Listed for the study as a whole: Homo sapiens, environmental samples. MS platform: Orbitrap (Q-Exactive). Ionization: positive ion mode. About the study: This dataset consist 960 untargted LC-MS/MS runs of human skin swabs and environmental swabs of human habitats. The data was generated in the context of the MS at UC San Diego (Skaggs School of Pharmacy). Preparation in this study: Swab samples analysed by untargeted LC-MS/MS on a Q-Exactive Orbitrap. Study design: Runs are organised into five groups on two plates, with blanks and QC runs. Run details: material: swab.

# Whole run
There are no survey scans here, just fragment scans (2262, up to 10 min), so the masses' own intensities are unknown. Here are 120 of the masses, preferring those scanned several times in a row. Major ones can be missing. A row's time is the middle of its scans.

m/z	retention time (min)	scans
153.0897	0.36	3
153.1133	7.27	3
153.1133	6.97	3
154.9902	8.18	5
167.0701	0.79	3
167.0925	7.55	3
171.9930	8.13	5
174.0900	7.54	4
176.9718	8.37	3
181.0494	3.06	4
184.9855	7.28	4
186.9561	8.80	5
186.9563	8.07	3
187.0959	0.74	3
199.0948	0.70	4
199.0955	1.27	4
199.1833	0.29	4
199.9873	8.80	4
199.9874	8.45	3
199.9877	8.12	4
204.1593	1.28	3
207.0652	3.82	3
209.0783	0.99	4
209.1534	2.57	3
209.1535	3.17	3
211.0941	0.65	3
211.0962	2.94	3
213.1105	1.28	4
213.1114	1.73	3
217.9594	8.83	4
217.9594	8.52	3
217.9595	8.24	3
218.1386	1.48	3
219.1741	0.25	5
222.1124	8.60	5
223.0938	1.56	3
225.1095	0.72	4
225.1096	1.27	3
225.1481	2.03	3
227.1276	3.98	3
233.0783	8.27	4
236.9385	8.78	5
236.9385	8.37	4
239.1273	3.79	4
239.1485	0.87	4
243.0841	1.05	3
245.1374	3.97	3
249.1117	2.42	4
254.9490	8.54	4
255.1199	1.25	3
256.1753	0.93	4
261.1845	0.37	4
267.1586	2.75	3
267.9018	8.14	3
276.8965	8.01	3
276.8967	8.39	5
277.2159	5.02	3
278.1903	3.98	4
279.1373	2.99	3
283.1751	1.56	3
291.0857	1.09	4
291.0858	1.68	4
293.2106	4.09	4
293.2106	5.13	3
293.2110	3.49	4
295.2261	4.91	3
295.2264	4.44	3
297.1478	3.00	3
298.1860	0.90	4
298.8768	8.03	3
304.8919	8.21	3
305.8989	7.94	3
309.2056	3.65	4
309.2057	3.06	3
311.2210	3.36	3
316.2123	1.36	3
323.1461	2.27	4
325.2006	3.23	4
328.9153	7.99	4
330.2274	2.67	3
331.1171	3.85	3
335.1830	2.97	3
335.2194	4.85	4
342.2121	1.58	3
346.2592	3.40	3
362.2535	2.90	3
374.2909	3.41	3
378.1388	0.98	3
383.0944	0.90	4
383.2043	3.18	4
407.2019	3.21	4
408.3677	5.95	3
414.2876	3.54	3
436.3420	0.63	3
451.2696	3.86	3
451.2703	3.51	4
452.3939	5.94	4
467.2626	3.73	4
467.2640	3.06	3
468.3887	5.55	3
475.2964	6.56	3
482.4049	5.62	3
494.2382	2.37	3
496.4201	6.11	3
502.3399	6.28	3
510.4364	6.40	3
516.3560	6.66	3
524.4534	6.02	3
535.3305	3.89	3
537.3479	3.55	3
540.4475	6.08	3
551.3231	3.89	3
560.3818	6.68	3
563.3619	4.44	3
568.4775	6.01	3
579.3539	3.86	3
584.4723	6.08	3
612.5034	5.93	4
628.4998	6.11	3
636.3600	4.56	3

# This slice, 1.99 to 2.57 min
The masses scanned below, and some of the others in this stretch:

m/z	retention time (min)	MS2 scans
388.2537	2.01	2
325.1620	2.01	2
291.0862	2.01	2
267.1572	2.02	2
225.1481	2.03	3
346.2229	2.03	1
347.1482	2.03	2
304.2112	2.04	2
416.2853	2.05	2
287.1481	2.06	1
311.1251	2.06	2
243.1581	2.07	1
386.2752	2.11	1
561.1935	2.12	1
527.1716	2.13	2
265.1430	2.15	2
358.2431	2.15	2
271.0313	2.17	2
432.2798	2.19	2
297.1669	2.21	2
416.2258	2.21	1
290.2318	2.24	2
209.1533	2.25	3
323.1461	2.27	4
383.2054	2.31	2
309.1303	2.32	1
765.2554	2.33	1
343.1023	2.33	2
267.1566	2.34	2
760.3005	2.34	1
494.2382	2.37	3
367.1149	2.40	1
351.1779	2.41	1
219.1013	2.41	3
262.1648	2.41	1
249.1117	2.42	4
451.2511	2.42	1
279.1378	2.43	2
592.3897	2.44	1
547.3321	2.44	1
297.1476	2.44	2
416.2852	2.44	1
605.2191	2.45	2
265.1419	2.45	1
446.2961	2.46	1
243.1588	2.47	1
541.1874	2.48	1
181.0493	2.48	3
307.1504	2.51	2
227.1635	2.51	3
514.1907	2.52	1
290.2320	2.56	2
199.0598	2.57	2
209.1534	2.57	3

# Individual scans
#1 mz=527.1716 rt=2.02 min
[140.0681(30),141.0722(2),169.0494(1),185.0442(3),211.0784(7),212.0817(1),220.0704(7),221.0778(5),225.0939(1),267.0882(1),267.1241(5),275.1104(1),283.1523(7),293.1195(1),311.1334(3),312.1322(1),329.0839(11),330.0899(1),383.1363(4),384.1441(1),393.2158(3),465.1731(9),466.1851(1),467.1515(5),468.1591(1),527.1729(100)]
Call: C22H32NaO13+; most likely C22H32O13 as [M+Na]+. No structure assigned.

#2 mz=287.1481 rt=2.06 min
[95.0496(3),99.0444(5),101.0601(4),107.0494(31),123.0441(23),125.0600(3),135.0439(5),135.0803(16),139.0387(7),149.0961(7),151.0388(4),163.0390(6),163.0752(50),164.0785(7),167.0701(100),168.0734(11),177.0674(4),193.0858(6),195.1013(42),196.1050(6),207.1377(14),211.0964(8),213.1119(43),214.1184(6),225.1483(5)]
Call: C14H23O6+; most likely C14H22O6 as [M+H]+. No structure assigned. Confidence 0.88.
Chance of each structure for C14H22O6 [M+H]+:
  14% COc1cc(CCCO)cc(OC)c1OC(CO)CO
  86% none of these

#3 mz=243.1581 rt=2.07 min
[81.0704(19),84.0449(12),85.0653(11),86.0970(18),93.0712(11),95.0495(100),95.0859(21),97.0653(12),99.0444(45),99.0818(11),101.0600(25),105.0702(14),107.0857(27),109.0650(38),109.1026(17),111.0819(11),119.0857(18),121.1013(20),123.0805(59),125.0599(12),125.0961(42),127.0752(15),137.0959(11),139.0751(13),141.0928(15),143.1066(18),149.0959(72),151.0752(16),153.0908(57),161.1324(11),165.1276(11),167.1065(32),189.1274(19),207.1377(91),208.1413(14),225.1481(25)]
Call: Mass differences fit H2O to 225.1481, 2 H2O to 207.1377, 3 H2O to 189.1274. Fragments with one fitting formula: 125.0961 C8H13O+, 123.0805 C8H11O+, 109.0650 C7H9O+, 99.0444 C5H7O2+, 95.0495 C6H7O+.

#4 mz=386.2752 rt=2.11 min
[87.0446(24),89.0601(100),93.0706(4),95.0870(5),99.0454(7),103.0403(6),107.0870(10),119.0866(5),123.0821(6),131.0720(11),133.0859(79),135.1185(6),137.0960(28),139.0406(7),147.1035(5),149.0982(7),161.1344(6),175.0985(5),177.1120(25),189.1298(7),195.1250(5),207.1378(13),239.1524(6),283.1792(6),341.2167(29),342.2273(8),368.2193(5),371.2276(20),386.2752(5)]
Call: Ion formula probably C17H40NO8+. This scan alone may not settle the call. Confidence 0.65.

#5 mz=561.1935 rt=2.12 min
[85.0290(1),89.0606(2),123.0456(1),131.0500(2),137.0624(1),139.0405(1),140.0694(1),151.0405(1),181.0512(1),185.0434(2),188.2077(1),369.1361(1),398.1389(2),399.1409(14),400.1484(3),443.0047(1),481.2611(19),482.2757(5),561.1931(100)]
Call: C26H34NaO12+; most likely C26H34O12 as [M+Na]+. No structure assigned.

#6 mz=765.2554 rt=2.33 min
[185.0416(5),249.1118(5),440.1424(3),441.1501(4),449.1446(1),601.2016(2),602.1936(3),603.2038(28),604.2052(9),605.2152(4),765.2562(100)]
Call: Level 2: Eleutheroside E | C34H46O18 | [M+Na]+ | COc1cc(C2OCC3C(c4cc(OC)c(OC5OC(CO)C(O)C(O)C5O)c(OC)c4)OCC23)cc(OC)c1OC1OC(CO)C(O)C(O)C1O Regioisomers cannot be ruled out by MS2. (Lignans, neolignans and related compounds / Lignan glycosides)

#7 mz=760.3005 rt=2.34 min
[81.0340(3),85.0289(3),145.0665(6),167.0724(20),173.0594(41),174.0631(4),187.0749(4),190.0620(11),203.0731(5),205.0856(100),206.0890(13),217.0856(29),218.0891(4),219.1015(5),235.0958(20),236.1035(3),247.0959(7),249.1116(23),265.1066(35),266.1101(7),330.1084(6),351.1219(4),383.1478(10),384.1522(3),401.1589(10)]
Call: Comes out with scan 6, and the two masses fit one molecule, C34H46O18, as [M+Na]+ there and [M+NH4]+ here. So this ion is probably C34H50NO18+.

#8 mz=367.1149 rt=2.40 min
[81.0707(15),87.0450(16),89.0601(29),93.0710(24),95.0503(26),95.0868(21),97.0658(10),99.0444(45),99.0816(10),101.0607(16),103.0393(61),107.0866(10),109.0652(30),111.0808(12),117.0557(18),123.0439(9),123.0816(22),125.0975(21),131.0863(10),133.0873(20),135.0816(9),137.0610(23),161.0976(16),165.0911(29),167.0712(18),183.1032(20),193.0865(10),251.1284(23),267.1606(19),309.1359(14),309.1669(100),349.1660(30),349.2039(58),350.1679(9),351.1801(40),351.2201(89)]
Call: Fragments with one fitting formula: 111.0808 C7H11O+, 109.0652 C7H9O+, 103.0393 C4H7O3+, 99.0444 C5H7O2+, 89.0601 C4H9O2+. Commonly read as 89.0601 (polyethylene glycol unit), though other structures fit.

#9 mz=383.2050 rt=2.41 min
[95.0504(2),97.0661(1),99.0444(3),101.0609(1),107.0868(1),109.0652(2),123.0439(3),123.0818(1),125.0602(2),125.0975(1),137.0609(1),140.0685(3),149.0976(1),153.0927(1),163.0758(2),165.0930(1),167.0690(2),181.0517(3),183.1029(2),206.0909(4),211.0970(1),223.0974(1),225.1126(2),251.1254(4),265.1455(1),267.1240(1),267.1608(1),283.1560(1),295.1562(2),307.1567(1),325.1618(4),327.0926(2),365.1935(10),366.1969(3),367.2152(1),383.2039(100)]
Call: C18H32NaO7+; most likely C18H32O7 as [M+Na]+. No structure assigned. Confidence 0.92.

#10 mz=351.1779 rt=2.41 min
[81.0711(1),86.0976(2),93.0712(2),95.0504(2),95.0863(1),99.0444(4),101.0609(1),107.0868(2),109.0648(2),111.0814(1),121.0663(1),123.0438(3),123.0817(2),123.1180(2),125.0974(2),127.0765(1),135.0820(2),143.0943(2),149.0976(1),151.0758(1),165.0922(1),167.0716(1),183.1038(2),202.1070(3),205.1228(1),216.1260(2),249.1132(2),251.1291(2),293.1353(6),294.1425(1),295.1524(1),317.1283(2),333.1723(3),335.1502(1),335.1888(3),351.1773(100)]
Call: Fragments with one fitting formula: 151.0758 C9H11O2+, 109.0648 C7H9O+, 99.0444 C5H7O2+, 95.0863 C7H11+.

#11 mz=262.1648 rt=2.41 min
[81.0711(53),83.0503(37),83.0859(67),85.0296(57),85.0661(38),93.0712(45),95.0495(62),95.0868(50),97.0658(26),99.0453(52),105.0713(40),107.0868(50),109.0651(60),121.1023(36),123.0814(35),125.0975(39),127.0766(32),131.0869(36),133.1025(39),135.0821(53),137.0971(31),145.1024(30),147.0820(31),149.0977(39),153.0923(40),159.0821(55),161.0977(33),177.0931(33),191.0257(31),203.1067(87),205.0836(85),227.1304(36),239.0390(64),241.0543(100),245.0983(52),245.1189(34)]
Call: Ion formula probably C12H24NO5+.

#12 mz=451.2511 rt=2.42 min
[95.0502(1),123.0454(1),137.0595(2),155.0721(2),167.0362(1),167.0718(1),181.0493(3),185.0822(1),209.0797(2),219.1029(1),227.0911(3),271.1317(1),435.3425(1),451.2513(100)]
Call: Ion formula probably C19H40NaO10+. This scan alone may not settle the call.

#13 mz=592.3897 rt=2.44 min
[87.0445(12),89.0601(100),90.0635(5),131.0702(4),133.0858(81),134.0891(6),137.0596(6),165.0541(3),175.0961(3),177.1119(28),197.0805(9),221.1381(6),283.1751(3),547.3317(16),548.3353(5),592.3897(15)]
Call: C26H58NO13+; most likely C26H54O13 as [M+NH4]+. No structure assigned. Confidence 0.77. Likely class: Organooxygen compounds.
Chance of each structure for C26H54O13 [M+NH4]+:
  43% CCOCCOCCOCCOCCOCCOCCOCCOCCOCCOCCOCCOCCO
  5% OCCOCCOCCOCCOCCOCCCCOCCOCCOCCOCCOCCOCCO
  52% none of these

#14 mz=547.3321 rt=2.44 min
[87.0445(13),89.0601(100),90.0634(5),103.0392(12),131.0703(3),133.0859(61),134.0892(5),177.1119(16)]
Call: Likely dodecaethylene glycol, OCCOCCOCCOCCOCCOCCOCCOCCOCCOCCOCCOCCO (C24H50O13, [M+H]+). Confidence 0.83. Likely class: Organooxygen compounds.
Chance of each structure for C24H50O13 [M+H]+:
  83% dodecaethylene glycol, OCCOCCOCCOCCOCCOCCOCCOCCOCCOCCOCCOCCO
  17% none of these

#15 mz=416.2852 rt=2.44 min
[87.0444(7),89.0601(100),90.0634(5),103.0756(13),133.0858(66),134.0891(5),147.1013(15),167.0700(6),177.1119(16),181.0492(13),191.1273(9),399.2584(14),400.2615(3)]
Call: C18H42NO9+; most likely C18H38O9 as [M+NH4]+. No structure assigned. Confidence 0.97. Likely class: Organooxygen compounds.
Chance of each structure for C18H38O9 [M+NH4]+:
  13% CC(O)COC(C)COCCOCCOCCOCCOCCOCCO (in silico)
  5% COCCOCCOCCOCCOCCOCCOCCOCCCO
  5% COCCOCCOCCOCCOCCOCCOCCOCCOC
  3% CC(CO)OCC(C)OCCOCCOCCOCCOCCOCCO (in silico)
  74% none of these

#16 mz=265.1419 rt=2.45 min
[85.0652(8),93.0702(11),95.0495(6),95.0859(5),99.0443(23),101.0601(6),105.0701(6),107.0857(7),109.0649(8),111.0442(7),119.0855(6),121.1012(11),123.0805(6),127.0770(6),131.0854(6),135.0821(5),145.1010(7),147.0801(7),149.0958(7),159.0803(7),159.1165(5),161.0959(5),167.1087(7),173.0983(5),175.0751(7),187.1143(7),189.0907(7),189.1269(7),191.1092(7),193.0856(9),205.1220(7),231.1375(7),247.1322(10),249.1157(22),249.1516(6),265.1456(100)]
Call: Mass differences fit H2O to 247.1322, C2H4O2 to 205.1220, C6H10O4 to 119.0855. Fragments with one fitting formula: 121.1012 C9H13+, 109.0649 C7H9O+, 99.0443 C5H7O2+, 93.0702 C7H9+, 85.0652 C5H9O+.

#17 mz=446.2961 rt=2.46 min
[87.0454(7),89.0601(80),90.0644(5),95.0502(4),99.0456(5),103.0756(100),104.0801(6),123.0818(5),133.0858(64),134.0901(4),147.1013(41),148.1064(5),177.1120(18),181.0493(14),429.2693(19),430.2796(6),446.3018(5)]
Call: Likely nonaethylene glycol monomethyl ether, COCCOCCOCCOCCOCCOCCOCCOCCOCCO (C19H40O10, [M+NH4]+). Confidence 0.72. Likely class: Organooxygen compounds.
Chance of each structure for C19H40O10 [M+NH4]+:
  72% nonaethylene glycol monomethyl ether, COCCOCCOCCOCCOCCOCCOCCOCCOCCO
  28% none of these

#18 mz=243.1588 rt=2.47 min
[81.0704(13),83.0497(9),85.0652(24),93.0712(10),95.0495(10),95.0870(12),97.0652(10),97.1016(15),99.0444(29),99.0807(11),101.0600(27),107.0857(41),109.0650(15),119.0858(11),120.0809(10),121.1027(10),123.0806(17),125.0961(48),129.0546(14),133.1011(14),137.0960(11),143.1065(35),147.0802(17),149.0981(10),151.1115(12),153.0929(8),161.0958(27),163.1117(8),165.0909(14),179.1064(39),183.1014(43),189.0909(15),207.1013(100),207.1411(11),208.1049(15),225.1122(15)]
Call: Mass differences fit C6H10O4 to 97.1016. Fragments with one fitting formula: 125.0961 C8H13O+, 107.0857 C8H11+, 101.0600 C5H9O2+, 99.0444 C5H7O2+, 85.0652 C5H9O+.

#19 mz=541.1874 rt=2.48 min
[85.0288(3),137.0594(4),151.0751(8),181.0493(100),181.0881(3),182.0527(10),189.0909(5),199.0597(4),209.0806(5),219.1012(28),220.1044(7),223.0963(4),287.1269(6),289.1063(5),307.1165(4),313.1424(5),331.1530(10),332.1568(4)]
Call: C23H34NaO13+; most likely C23H34O13 as [M+Na]+. No structure assigned. This scan alone may not settle the call. Confidence 0.79.

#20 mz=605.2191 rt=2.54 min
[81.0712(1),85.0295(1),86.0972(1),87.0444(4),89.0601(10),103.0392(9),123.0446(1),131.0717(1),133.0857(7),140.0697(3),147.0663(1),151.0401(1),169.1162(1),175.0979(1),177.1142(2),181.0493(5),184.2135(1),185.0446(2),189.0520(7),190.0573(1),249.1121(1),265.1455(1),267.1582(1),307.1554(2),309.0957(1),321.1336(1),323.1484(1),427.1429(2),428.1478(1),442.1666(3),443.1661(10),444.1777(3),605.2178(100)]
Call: Tentatively Tortoside B (Manglieside E), COc1cc(C2OCC(Cc3cc(OC)c(OC4OC(CO)C(O)C(O)C4O)c(OC)c3)C2CO)cc(OC)c1O or a related isomer (C28H38O13, [M+Na]+). This scan alone may not settle the call. Confidence 0.50.
Chance of each structure for C28H38O13 [M+Na]+:
  15% Tortoside B (Manglieside E), COc1cc(C2OCC(Cc3cc(OC)c(OC4OC(CO)C(O)C(O)C4O)c(OC)c3)C2CO)cc(OC)c1O
  11% 5,5'-Dimethoxylariciresinol 4-O-glucoside, COc1cc(CC2COC(c3cc(OC)c(OC4OC(CO)C(O)C(O)C4O)c(OC)c3)C2CO)cc(OC)c1O
  4% COc1cc(C2CC(CO)C(Cc3cc(OC)c(OC4OC(CO)C(O)C(O)C4O)c(OC)c3)O2)cc(OC)c1O
  70% none of these

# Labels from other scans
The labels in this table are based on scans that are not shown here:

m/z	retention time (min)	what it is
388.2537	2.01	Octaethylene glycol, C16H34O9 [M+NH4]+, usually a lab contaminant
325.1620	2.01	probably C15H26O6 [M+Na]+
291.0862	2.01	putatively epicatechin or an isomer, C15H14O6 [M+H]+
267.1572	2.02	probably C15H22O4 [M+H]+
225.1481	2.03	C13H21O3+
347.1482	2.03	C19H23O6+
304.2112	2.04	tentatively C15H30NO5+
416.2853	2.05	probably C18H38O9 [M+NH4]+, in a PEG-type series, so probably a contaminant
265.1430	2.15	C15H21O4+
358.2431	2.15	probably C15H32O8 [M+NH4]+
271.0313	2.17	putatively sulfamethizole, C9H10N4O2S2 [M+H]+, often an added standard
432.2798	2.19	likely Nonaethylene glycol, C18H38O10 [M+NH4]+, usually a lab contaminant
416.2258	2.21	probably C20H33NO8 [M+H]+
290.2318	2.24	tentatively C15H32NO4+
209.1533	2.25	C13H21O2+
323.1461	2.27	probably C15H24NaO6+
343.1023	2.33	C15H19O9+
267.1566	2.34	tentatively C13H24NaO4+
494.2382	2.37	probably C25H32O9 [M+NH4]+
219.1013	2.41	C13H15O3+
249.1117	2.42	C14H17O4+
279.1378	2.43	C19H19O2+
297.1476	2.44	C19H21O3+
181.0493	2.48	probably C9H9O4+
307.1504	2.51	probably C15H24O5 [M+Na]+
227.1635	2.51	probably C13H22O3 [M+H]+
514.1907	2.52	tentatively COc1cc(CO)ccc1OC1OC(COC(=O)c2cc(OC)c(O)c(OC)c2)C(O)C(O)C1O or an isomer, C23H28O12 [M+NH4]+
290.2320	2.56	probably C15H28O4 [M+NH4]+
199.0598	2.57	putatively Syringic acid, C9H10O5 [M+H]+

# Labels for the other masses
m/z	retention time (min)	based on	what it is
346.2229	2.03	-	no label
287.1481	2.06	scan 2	probably C14H22O6 [M+H]+
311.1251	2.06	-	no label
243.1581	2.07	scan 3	no label
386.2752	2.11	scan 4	tentatively C17H40NO8+
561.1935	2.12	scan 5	probably C26H34O12 [M+Na]+
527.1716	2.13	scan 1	probably C22H32O13 [M+Na]+
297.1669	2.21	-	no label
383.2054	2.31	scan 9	probably C18H32O7 [M+Na]+
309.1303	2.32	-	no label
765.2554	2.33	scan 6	putatively Eleutheroside E or an isomer, C34H46O18 [M+Na]+
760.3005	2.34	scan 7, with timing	probably [M+NH4]+ of the molecule that gives 765.2554 (putatively Eleutheroside E or an isomer)
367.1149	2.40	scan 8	no label
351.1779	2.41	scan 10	no label
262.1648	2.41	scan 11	tentatively C12H24NO5+
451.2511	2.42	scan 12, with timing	probably [M+Na]+ of the molecule that gives 446.2961 (likely nonaethylene glycol monomethyl ether), usually a lab contaminant
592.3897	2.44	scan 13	probably C26H54O13 [M+NH4]+, in a PEG-type series, so probably a contaminant
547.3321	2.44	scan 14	likely dodecaethylene glycol, C24H50O13 [M+H]+, usually a lab contaminant
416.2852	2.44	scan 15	probably C18H38O9 [M+NH4]+, in a PEG-type series, so probably a contaminant
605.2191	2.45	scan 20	tentatively Tortoside B (Manglieside E) or an isomer, C28H38O13 [M+Na]+
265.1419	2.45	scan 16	no label
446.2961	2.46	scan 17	likely nonaethylene glycol monomethyl ether, C19H40O10 [M+NH4]+, usually a lab contaminant
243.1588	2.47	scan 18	no label
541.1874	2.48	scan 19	probably C23H34O13 [M+Na]+
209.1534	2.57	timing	probably [M+H-H2O]+ of the molecule that gives 227.1635 (C13H22O3)

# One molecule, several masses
- At 2.33 min, 2 masses probably come from one molecule, putatively Eleutheroside E or an isomer (C34H46O18): 765.2554 [M+Na]+ and 760.3005 [M+NH4]+.
- At 2.46 min, 2 masses probably come from one molecule, likely nonaethylene glycol monomethyl ether (C19H40O10), usually a lab contaminant: 446.2961 [M+NH4]+ and 451.2511 [M+Na]+.
- At 2.51 min, 2 masses probably come from one molecule, C13H22O3: 227.1635 [M+H]+ and 209.1534 [M+H-H2O]+.